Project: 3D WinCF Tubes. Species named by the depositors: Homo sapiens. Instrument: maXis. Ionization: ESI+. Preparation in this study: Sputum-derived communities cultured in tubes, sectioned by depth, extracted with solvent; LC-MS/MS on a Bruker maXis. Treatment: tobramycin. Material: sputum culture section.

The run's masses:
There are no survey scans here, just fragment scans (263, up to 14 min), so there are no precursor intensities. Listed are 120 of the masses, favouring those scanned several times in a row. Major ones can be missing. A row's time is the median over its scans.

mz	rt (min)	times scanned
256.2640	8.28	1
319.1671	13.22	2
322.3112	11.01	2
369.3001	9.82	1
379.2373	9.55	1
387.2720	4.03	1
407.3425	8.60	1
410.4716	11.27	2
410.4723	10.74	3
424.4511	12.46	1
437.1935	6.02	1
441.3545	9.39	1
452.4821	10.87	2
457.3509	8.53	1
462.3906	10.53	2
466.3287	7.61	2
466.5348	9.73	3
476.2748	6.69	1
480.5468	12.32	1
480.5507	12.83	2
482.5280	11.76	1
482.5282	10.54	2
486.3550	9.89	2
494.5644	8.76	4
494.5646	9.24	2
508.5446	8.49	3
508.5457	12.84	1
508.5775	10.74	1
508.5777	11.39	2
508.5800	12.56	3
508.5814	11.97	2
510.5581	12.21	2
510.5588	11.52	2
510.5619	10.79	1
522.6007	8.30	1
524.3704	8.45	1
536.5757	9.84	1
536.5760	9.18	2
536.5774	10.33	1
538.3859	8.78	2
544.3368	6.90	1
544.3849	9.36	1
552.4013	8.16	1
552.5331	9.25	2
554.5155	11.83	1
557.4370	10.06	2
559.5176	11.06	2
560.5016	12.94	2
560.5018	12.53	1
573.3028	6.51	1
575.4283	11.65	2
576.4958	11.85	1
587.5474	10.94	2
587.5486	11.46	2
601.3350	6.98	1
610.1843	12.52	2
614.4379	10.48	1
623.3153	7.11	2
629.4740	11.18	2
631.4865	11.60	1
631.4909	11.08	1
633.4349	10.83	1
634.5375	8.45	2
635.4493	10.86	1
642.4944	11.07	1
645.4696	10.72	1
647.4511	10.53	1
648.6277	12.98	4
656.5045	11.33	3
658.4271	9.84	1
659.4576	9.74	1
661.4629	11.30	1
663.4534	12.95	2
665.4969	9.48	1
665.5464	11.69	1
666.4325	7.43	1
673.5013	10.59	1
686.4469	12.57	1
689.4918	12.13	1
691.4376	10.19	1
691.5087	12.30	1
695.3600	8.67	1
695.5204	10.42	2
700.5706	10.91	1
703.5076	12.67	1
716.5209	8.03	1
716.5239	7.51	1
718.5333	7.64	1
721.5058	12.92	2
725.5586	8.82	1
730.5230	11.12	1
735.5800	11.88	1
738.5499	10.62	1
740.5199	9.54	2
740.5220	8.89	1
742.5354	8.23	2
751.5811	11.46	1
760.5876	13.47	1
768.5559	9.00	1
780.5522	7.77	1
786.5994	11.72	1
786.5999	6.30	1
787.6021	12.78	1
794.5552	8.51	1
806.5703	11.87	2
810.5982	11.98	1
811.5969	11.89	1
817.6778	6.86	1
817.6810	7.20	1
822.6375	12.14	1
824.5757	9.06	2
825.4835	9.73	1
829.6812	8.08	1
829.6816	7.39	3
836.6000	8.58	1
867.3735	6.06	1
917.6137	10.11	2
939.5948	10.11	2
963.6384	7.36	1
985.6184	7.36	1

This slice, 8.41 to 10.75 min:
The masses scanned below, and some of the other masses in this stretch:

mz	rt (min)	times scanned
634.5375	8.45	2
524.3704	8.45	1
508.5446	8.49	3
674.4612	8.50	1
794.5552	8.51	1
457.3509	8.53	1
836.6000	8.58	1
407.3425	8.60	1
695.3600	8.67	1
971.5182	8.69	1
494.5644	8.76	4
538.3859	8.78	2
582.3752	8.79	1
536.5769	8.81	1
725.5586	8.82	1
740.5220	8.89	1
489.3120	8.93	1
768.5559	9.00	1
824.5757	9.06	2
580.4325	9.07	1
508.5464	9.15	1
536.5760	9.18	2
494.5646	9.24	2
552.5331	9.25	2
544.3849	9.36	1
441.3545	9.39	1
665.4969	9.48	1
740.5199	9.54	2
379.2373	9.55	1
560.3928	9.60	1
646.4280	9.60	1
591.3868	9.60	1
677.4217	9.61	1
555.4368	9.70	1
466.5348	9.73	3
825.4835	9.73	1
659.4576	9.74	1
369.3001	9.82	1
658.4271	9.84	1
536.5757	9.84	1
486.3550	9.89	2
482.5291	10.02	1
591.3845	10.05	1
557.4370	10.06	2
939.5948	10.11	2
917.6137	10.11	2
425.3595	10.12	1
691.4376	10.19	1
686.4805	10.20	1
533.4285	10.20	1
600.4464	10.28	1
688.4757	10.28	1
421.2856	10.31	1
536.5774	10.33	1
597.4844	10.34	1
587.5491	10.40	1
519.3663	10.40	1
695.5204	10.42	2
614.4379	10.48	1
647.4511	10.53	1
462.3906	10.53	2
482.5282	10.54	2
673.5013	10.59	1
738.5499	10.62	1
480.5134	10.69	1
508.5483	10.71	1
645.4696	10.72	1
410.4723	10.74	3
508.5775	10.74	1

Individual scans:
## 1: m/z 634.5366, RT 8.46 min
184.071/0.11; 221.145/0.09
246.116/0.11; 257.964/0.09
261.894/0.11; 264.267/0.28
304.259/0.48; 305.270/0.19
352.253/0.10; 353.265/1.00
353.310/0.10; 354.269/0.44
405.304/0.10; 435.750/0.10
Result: Ion formula probably C39H72NO5+. This scan alone may not settle the call.
Assigned peaks: 353.265 = C21H37O4+; 264.267 = C18H34N+

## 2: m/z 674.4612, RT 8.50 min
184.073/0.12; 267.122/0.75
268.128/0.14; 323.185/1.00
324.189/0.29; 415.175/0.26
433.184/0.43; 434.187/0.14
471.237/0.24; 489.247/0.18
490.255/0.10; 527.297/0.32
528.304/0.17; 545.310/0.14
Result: Likely CC(C)(C)c1cc(CCC(=O)OCC(CO)(CO)COC(=O)CCc2cc(C(C)(C)C)c(O)c(C(C)(C)C)c2)cc(C(C)(C)C)c1O (C39H60O8, [M+NH4]+).
Possible structures for C39H60O8 [M+NH4]+ (probability): 0.77 CC(C)(C)c1cc(CCC(=O)OCC(CO)(CO)COC(=O)CCc2cc(C(C)(C)C)c(O)c(C(C)(C)C)c2)cc(C(C)(C)C)c1O; 0.23 something else
Assigned peaks: 545.310 = C31H45O8+; 489.247 = C27H37O8+; 433.184 = C23H29O8+; 323.185 = C18H27O5+; 267.122 = C14H19O5+

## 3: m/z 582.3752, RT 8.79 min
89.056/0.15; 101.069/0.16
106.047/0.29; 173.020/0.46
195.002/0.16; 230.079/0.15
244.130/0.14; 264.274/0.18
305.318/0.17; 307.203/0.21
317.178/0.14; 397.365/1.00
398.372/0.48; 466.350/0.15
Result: Tentatively the lipid PS O-22:0 (C28H56NO9P, [M+H]+).
Assigned peaks: 466.350 = C27H48NO5+; 397.365 = C25H49O3+; 305.318 = C22H41+; 244.130 = C8H23NO5P+; 173.020 = C3H10O6P+

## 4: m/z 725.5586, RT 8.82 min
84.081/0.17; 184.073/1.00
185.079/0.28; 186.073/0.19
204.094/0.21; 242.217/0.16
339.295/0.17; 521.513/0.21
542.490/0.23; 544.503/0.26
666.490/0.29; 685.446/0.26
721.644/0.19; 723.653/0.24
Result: Ion formula probably C41H78N2O6P+.
Assigned peaks: 542.490 = C36H64NO2+; 84.081 = C5H10N+

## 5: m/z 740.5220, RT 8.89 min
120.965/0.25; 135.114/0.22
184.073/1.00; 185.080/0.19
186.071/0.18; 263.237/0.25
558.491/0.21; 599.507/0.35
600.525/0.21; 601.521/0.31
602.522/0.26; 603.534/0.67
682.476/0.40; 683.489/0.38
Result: Ion formula probably C41H75NO8P+. Class: Glycerophospholipids.
Assigned peaks: 682.476 = C38H69NO7P+ (C3H6O lost); 603.534 = C39H71O4+; 601.521 = C39H69O4+; 599.507 = C39H67O4+; 263.237 = C18H31O+; 185.080 = C9H13O4+

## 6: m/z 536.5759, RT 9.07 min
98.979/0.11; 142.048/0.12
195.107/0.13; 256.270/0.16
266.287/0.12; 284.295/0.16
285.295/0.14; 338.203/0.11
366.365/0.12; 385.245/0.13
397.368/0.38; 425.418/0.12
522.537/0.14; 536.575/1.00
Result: Ion formula probably C36H74NO+. This scan alone may not settle the call. Much of the strong signal is not assigned to this ion.

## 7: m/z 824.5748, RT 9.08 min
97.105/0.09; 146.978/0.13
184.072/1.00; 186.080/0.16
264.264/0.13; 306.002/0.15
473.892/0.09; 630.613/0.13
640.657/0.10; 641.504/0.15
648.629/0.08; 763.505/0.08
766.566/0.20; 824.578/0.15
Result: C46H83NO9P+; most likely C46H82NO9P as [M+H]+. No structure assigned. Class: Glycerophospholipids. This scan alone may not settle the call.
Assigned peaks: 824.578 = precursor; 766.566 = C44H81NO7P+ (C2H2O2 lost)

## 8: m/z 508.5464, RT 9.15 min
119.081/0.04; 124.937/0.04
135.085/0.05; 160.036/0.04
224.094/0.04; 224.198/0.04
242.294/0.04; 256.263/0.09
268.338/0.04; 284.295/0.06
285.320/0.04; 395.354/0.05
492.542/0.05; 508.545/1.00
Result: Ion formula probably C34H70NO+. This scan alone may not settle the call.

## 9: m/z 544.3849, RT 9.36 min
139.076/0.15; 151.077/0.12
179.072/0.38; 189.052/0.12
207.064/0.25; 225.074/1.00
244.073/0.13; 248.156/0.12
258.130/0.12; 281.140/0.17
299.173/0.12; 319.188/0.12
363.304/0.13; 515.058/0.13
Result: Ion formula probably C29H54NO8+. This scan alone may not settle the call.
Assigned peaks: 363.304 = C27H39+; 258.130 = C12H20NO5+; 225.074 = C11H13O5+; 207.064 = C11H11O4+; 139.076 = C8H11O2+

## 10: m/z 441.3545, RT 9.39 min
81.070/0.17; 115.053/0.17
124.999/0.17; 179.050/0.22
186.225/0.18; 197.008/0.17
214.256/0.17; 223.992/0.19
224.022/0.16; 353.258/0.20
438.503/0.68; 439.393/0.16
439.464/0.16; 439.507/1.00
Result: Low-mass fragments fit 81.070 C6H9+.

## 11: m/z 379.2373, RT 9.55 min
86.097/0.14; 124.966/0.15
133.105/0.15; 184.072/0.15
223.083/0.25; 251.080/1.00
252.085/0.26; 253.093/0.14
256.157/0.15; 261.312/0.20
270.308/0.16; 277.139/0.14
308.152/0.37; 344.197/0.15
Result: Ion formula probably C24H31N2O2+. Much of the strong signal is not assigned to this ion.

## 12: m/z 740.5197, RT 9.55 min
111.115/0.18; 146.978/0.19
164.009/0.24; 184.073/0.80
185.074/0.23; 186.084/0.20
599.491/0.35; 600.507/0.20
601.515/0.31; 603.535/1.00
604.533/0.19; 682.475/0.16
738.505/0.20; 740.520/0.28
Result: Ion formula probably C41H75NO8P+. Class: Glycerophospholipids.
Assigned peaks: 740.520 = precursor; 682.475 = C38H69NO7P+ (C3H6O lost); 603.535 = C39H71O4+; 601.515 = C39H69O4+; 600.507 = C35H71NO4P+; 164.009 = C4H7NO4P+

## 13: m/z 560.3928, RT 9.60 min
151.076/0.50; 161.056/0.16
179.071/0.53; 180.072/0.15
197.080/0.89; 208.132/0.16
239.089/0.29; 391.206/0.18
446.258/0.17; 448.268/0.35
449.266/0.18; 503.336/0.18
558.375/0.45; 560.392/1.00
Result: Ion formula probably C31H55NNaO6+.
Assigned peaks: 560.392 = precursor; 448.268 = C23H39NNaO6+; 391.206 = C20H32NaO6+; 197.080 = C10H13O4+; 179.071 = C10H11O3+; 161.056 = C8H10NaO2+; 151.076 = C9H11O2+

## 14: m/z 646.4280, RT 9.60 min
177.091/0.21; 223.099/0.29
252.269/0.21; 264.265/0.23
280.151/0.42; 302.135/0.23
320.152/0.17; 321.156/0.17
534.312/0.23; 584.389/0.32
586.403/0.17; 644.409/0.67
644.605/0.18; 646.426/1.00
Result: Precursor loses C2H4O2 to 586.403.

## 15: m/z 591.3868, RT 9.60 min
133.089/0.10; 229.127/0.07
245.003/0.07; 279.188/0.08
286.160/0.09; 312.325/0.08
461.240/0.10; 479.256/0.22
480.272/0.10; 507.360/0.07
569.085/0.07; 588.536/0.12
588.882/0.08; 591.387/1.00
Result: Ion formula probably C34H55O8+. This scan alone may not settle the call.

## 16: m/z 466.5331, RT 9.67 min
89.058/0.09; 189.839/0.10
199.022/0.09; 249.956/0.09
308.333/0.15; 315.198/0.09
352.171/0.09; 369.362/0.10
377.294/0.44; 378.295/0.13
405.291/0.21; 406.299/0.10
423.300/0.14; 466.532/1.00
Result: Ion formula probably C32H68N+. This scan alone may not settle the call. Much of the strong signal is not assigned to this ion.

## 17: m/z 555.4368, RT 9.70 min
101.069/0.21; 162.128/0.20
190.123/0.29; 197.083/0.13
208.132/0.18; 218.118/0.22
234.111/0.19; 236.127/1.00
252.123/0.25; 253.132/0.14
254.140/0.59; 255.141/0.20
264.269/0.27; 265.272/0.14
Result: Low-mass fragments fit 162.128 C11H16N+, 101.069 C4H9N2O+.

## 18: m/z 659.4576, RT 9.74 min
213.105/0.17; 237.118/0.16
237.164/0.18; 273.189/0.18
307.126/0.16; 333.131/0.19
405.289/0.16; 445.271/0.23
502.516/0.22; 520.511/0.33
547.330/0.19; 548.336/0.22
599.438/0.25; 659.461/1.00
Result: C36H64N2NaO7+; most likely C36H64N2O7 as [M+Na]+. No structure assigned. This scan alone may not settle the call.
Assigned peaks: 659.461 = precursor; 599.438 = C34H60N2NaO5+ (C2H4O2 lost); 547.330 = C28H48N2NaO7+; 237.164 = C18H21+

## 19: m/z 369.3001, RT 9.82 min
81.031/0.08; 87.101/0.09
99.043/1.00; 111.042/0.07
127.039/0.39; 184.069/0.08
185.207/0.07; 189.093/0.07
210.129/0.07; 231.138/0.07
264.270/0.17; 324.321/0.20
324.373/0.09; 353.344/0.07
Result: Ion formula probably C22H41O4+. Class: Fatty Acyls.
Assigned peaks: 127.039 = C6H7O3+; 99.043 = C5H7O2+

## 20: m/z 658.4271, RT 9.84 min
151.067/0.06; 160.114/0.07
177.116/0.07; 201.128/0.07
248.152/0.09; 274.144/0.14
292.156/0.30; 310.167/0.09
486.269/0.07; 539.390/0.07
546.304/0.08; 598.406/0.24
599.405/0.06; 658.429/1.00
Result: Ion formula probably C36H61NNaO8+. Another ion of the same compound would help confirm this.
Assigned peaks: 658.429 = precursor; 598.406 = C34H57NNaO6+ (C2H4O2 lost); 546.304 = C28H45NNaO8+; 274.144 = C16H20NO3+; 201.128 = C14H17O+

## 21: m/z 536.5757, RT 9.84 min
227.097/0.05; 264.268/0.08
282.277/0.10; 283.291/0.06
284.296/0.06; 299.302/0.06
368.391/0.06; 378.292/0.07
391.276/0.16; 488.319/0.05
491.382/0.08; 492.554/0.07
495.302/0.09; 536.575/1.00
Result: Ion formula probably C36H74NO+. This scan alone may not settle the call.

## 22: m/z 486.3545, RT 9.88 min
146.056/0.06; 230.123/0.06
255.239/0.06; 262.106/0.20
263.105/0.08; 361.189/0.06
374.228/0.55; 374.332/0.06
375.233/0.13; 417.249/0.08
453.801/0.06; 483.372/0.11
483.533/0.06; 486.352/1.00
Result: Ion formula probably C28H49NNaO4+. Another ion of the same compound would help confirm this.

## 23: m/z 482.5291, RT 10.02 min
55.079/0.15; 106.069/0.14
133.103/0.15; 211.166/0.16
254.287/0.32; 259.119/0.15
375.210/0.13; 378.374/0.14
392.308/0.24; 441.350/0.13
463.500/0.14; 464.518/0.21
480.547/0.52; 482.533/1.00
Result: Precursor loses H2O to 464.518.

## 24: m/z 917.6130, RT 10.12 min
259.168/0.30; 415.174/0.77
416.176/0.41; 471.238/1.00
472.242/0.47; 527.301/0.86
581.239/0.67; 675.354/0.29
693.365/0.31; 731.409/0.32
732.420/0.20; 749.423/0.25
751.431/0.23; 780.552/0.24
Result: Tentatively CC(C)(C)c1cc(CCC(=O)OCC(CO)(COC(=O)CCc2cc(C(C)(C)C)c(O)c(C(C)(C)C)c2)COC(=O)CCc2cc(C(C)(C)C)c(O)c(C(C)(C)C)c2)cc(C(C)(C)C)c1O (C56H84O10, [M+H]+). This scan alone may not settle the call.
Possible structures for C56H84O10 [M+H]+ (probability): 0.68 CC(C)(C)c1cc(CCC(=O)OCC(CO)(COC(=O)CCc2cc(C(C)(C)C)c(O)c(C(C)(C)C)c2)COC(=O)CCc2cc(C(C)(C)C)c(O)c(C(C)(C)C)c2)cc(C(C)(C)C)c1O; 0.32 something else
Assigned peaks: 749.423 = C44H61O10+; 731.409 = C44H59O9+; 693.365 = C40H53O10+; 675.354 = C40H51O9+; 581.239 = C32H37O10+; 527.301 = C31H43O7+; 471.238 = C27H35O7+; 415.174 = C23H27O7+; 259.168 = C17H23O2+

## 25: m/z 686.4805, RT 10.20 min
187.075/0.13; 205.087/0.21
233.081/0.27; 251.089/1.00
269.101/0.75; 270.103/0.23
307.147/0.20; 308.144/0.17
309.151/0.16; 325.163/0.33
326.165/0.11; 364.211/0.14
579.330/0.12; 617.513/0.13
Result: Ion formula probably C37H68NO10+. Another ion of the same compound would help confirm this.
Assigned peaks: 364.211 = C20H30NO5+; 325.163 = C17H25O6+; 309.151 = C13H25O8+; 308.144 = C23H18N+; 307.147 = C24H19+; 269.101 = C13H17O6+; 251.089 = C13H15O5+; 233.081 = C13H13O4+; 187.075 = C12H11O2+

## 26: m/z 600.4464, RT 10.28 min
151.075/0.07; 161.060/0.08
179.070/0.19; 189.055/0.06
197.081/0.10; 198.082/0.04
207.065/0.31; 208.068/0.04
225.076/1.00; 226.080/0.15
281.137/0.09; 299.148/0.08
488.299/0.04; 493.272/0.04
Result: C33H62NO8+; most likely C33H58O8 as [M+NH4]+. No structure assigned. Class: Carboxylic acids and derivatives.
Assigned peaks: 299.148 = C15H23O6+; 281.137 = C15H21O5+; 225.076 = C11H13O5+; 207.065 = C11H11O4+; 197.081 = C10H13O4+; 189.055 = C11H9O3+; 179.070 = C10H11O3+; 161.060 = C10H9O2+; 151.075 = C9H11O2+

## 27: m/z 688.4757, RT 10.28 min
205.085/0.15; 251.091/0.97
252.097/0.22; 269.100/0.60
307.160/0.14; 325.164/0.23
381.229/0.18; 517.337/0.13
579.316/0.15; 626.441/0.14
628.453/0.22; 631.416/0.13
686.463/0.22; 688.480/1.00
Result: Precursor loses C2H4O2 to 628.453. Tentative formulas, best first: C40H66NO8+, score 0.14.

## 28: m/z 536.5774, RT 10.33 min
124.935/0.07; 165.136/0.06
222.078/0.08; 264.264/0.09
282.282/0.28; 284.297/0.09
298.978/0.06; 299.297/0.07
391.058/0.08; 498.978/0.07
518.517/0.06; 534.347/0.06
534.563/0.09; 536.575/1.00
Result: Ion formula probably C36H74NO+. This scan alone may not settle the call.

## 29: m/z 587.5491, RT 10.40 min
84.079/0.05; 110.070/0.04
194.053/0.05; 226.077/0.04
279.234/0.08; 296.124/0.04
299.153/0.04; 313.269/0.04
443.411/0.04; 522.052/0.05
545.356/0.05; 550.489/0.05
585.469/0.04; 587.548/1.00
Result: Ion formula probably C36H72N2NaO2+. Another ion of the same compound would help confirm this.

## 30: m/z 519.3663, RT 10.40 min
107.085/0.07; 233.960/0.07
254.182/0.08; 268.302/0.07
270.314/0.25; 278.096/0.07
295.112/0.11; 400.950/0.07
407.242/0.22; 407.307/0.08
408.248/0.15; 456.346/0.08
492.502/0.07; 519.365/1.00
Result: Low-mass fragments fit 107.085 C8H11+.

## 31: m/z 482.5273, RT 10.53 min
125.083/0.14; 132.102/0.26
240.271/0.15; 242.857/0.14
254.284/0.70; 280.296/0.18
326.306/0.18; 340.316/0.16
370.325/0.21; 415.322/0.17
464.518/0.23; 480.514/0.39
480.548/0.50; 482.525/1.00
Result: Precursor loses H2O to 464.518. Low-mass fragments fit 132.102 C6H14NO2+.

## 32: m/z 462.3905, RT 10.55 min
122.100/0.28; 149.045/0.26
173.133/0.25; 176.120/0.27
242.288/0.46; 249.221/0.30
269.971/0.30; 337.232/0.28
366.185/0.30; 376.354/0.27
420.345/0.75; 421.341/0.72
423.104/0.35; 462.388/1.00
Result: Ion formula C27H53NNaO3+; adduct and structure open. Another ion of the same compound would help confirm this. Much of the strong signal is not assigned to this ion.

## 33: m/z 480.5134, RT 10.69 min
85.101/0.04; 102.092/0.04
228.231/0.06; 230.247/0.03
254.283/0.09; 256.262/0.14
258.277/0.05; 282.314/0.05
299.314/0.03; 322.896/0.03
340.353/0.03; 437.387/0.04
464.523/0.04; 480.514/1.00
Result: Ion formula probably C32H66NO+.

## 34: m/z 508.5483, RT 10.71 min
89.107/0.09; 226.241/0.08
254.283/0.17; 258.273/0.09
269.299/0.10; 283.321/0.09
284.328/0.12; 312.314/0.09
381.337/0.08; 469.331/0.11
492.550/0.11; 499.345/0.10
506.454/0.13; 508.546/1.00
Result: Ion formula probably C34H70NO+. This scan alone may not settle the call.

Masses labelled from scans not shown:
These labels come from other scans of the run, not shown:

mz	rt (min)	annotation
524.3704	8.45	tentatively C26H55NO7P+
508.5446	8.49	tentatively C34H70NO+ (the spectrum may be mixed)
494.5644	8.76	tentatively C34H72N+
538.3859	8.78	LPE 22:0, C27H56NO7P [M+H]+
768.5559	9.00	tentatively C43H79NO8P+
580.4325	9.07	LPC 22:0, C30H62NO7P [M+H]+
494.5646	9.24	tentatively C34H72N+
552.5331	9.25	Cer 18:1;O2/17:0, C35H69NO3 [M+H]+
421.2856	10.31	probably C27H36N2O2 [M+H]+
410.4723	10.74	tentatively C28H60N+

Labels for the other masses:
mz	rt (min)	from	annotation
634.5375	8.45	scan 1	tentatively C39H72NO5+
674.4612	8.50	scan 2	likely CC(C)(C)c1cc(CCC(=O)OCC(CO)(CO)COC(=O)CCc2cc(C(C)(C)C)c(O)c(C(C)(C)C)c2)cc(C(C)(C)C)c1O, C39H60O8 [M+NH4]+, usually a lab contaminant
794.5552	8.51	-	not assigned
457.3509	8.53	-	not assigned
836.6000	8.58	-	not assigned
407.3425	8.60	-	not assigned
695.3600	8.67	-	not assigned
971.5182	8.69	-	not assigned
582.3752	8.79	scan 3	tentatively PS O-22:0, C28H56NO9P [M+H]+
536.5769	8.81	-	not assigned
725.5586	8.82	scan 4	tentatively C41H78N2O6P+
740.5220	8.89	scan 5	tentatively C41H75NO8P+
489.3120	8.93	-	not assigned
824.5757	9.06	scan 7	probably C46H82NO9P [M+H]+
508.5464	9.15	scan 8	tentatively C34H70NO+
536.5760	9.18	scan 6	tentatively C36H74NO+ (the spectrum may be mixed)
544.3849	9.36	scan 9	tentatively C29H54NO8+
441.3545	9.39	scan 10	not assigned
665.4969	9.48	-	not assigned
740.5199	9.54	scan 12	tentatively C41H75NO8P+
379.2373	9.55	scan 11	tentatively C24H31N2O2+ (the spectrum may be mixed)
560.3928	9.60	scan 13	tentatively C31H55NNaO6+
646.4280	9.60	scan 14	not assigned
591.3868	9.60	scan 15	tentatively C34H55O8+
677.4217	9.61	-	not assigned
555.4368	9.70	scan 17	not assigned
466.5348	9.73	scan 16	tentatively C32H68N+ (the spectrum may be mixed)
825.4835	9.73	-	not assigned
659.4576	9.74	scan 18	probably C36H64N2O7 [M+Na]+
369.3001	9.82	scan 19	tentatively C22H41O4+
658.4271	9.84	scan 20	tentatively C36H61NNaO8+
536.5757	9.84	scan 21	tentatively C36H74NO+
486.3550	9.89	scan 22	tentatively C28H49NNaO4+
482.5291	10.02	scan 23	not assigned
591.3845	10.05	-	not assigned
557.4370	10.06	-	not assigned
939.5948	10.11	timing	probably [M+Na]+ of the molecule that gives 917.6137 (C56H84O10), usually a lab contaminant
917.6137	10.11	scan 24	tentatively CC(C)(C)c1cc(CCC(=O)OCC(CO)(COC(=O)CCc2cc(C(C)(C)C)c(O)c(C(C)(C)C)c2)COC(=O)CCc2cc(C(C)(C)C)c(O)c(C(C)(C)C)c2)cc(C(C)(C)C)c1O, C56H84O10 [M+H]+, usually a lab contaminant
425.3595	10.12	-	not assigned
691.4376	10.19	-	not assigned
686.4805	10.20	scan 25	tentatively C37H68NO10+
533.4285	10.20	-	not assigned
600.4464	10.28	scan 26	probably C33H58O8 [M+NH4]+
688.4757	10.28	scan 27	not assigned
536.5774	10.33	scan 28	tentatively C36H74NO+
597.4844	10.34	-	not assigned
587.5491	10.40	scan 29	tentatively C36H72N2NaO2+
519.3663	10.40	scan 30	not assigned
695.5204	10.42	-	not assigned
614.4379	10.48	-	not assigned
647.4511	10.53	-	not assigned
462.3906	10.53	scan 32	probably C27H53NNaO3+ (the spectrum may be mixed)
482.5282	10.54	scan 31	not assigned
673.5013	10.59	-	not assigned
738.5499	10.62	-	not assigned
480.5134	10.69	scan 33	tentatively C32H66NO+
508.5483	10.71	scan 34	tentatively C34H70NO+
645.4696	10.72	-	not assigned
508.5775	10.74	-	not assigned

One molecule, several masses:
- At 10.11 min, 2 masses probably come from one molecule, tentatively CC(C)(C)c1cc(CCC(=O)OCC(CO)(COC(=O)CCc2cc(C(C)(C)C)c(O)c(C(C)(C)C)c2)COC(=O)CCc2cc(C(C)(C)C)c(O)c(C(C)(C)C)c2)cc(C(C)(C)C)c1O (C56H84O10), usually a lab contaminant: 917.6137 [M+H]+ and 939.5948 [M+Na]+.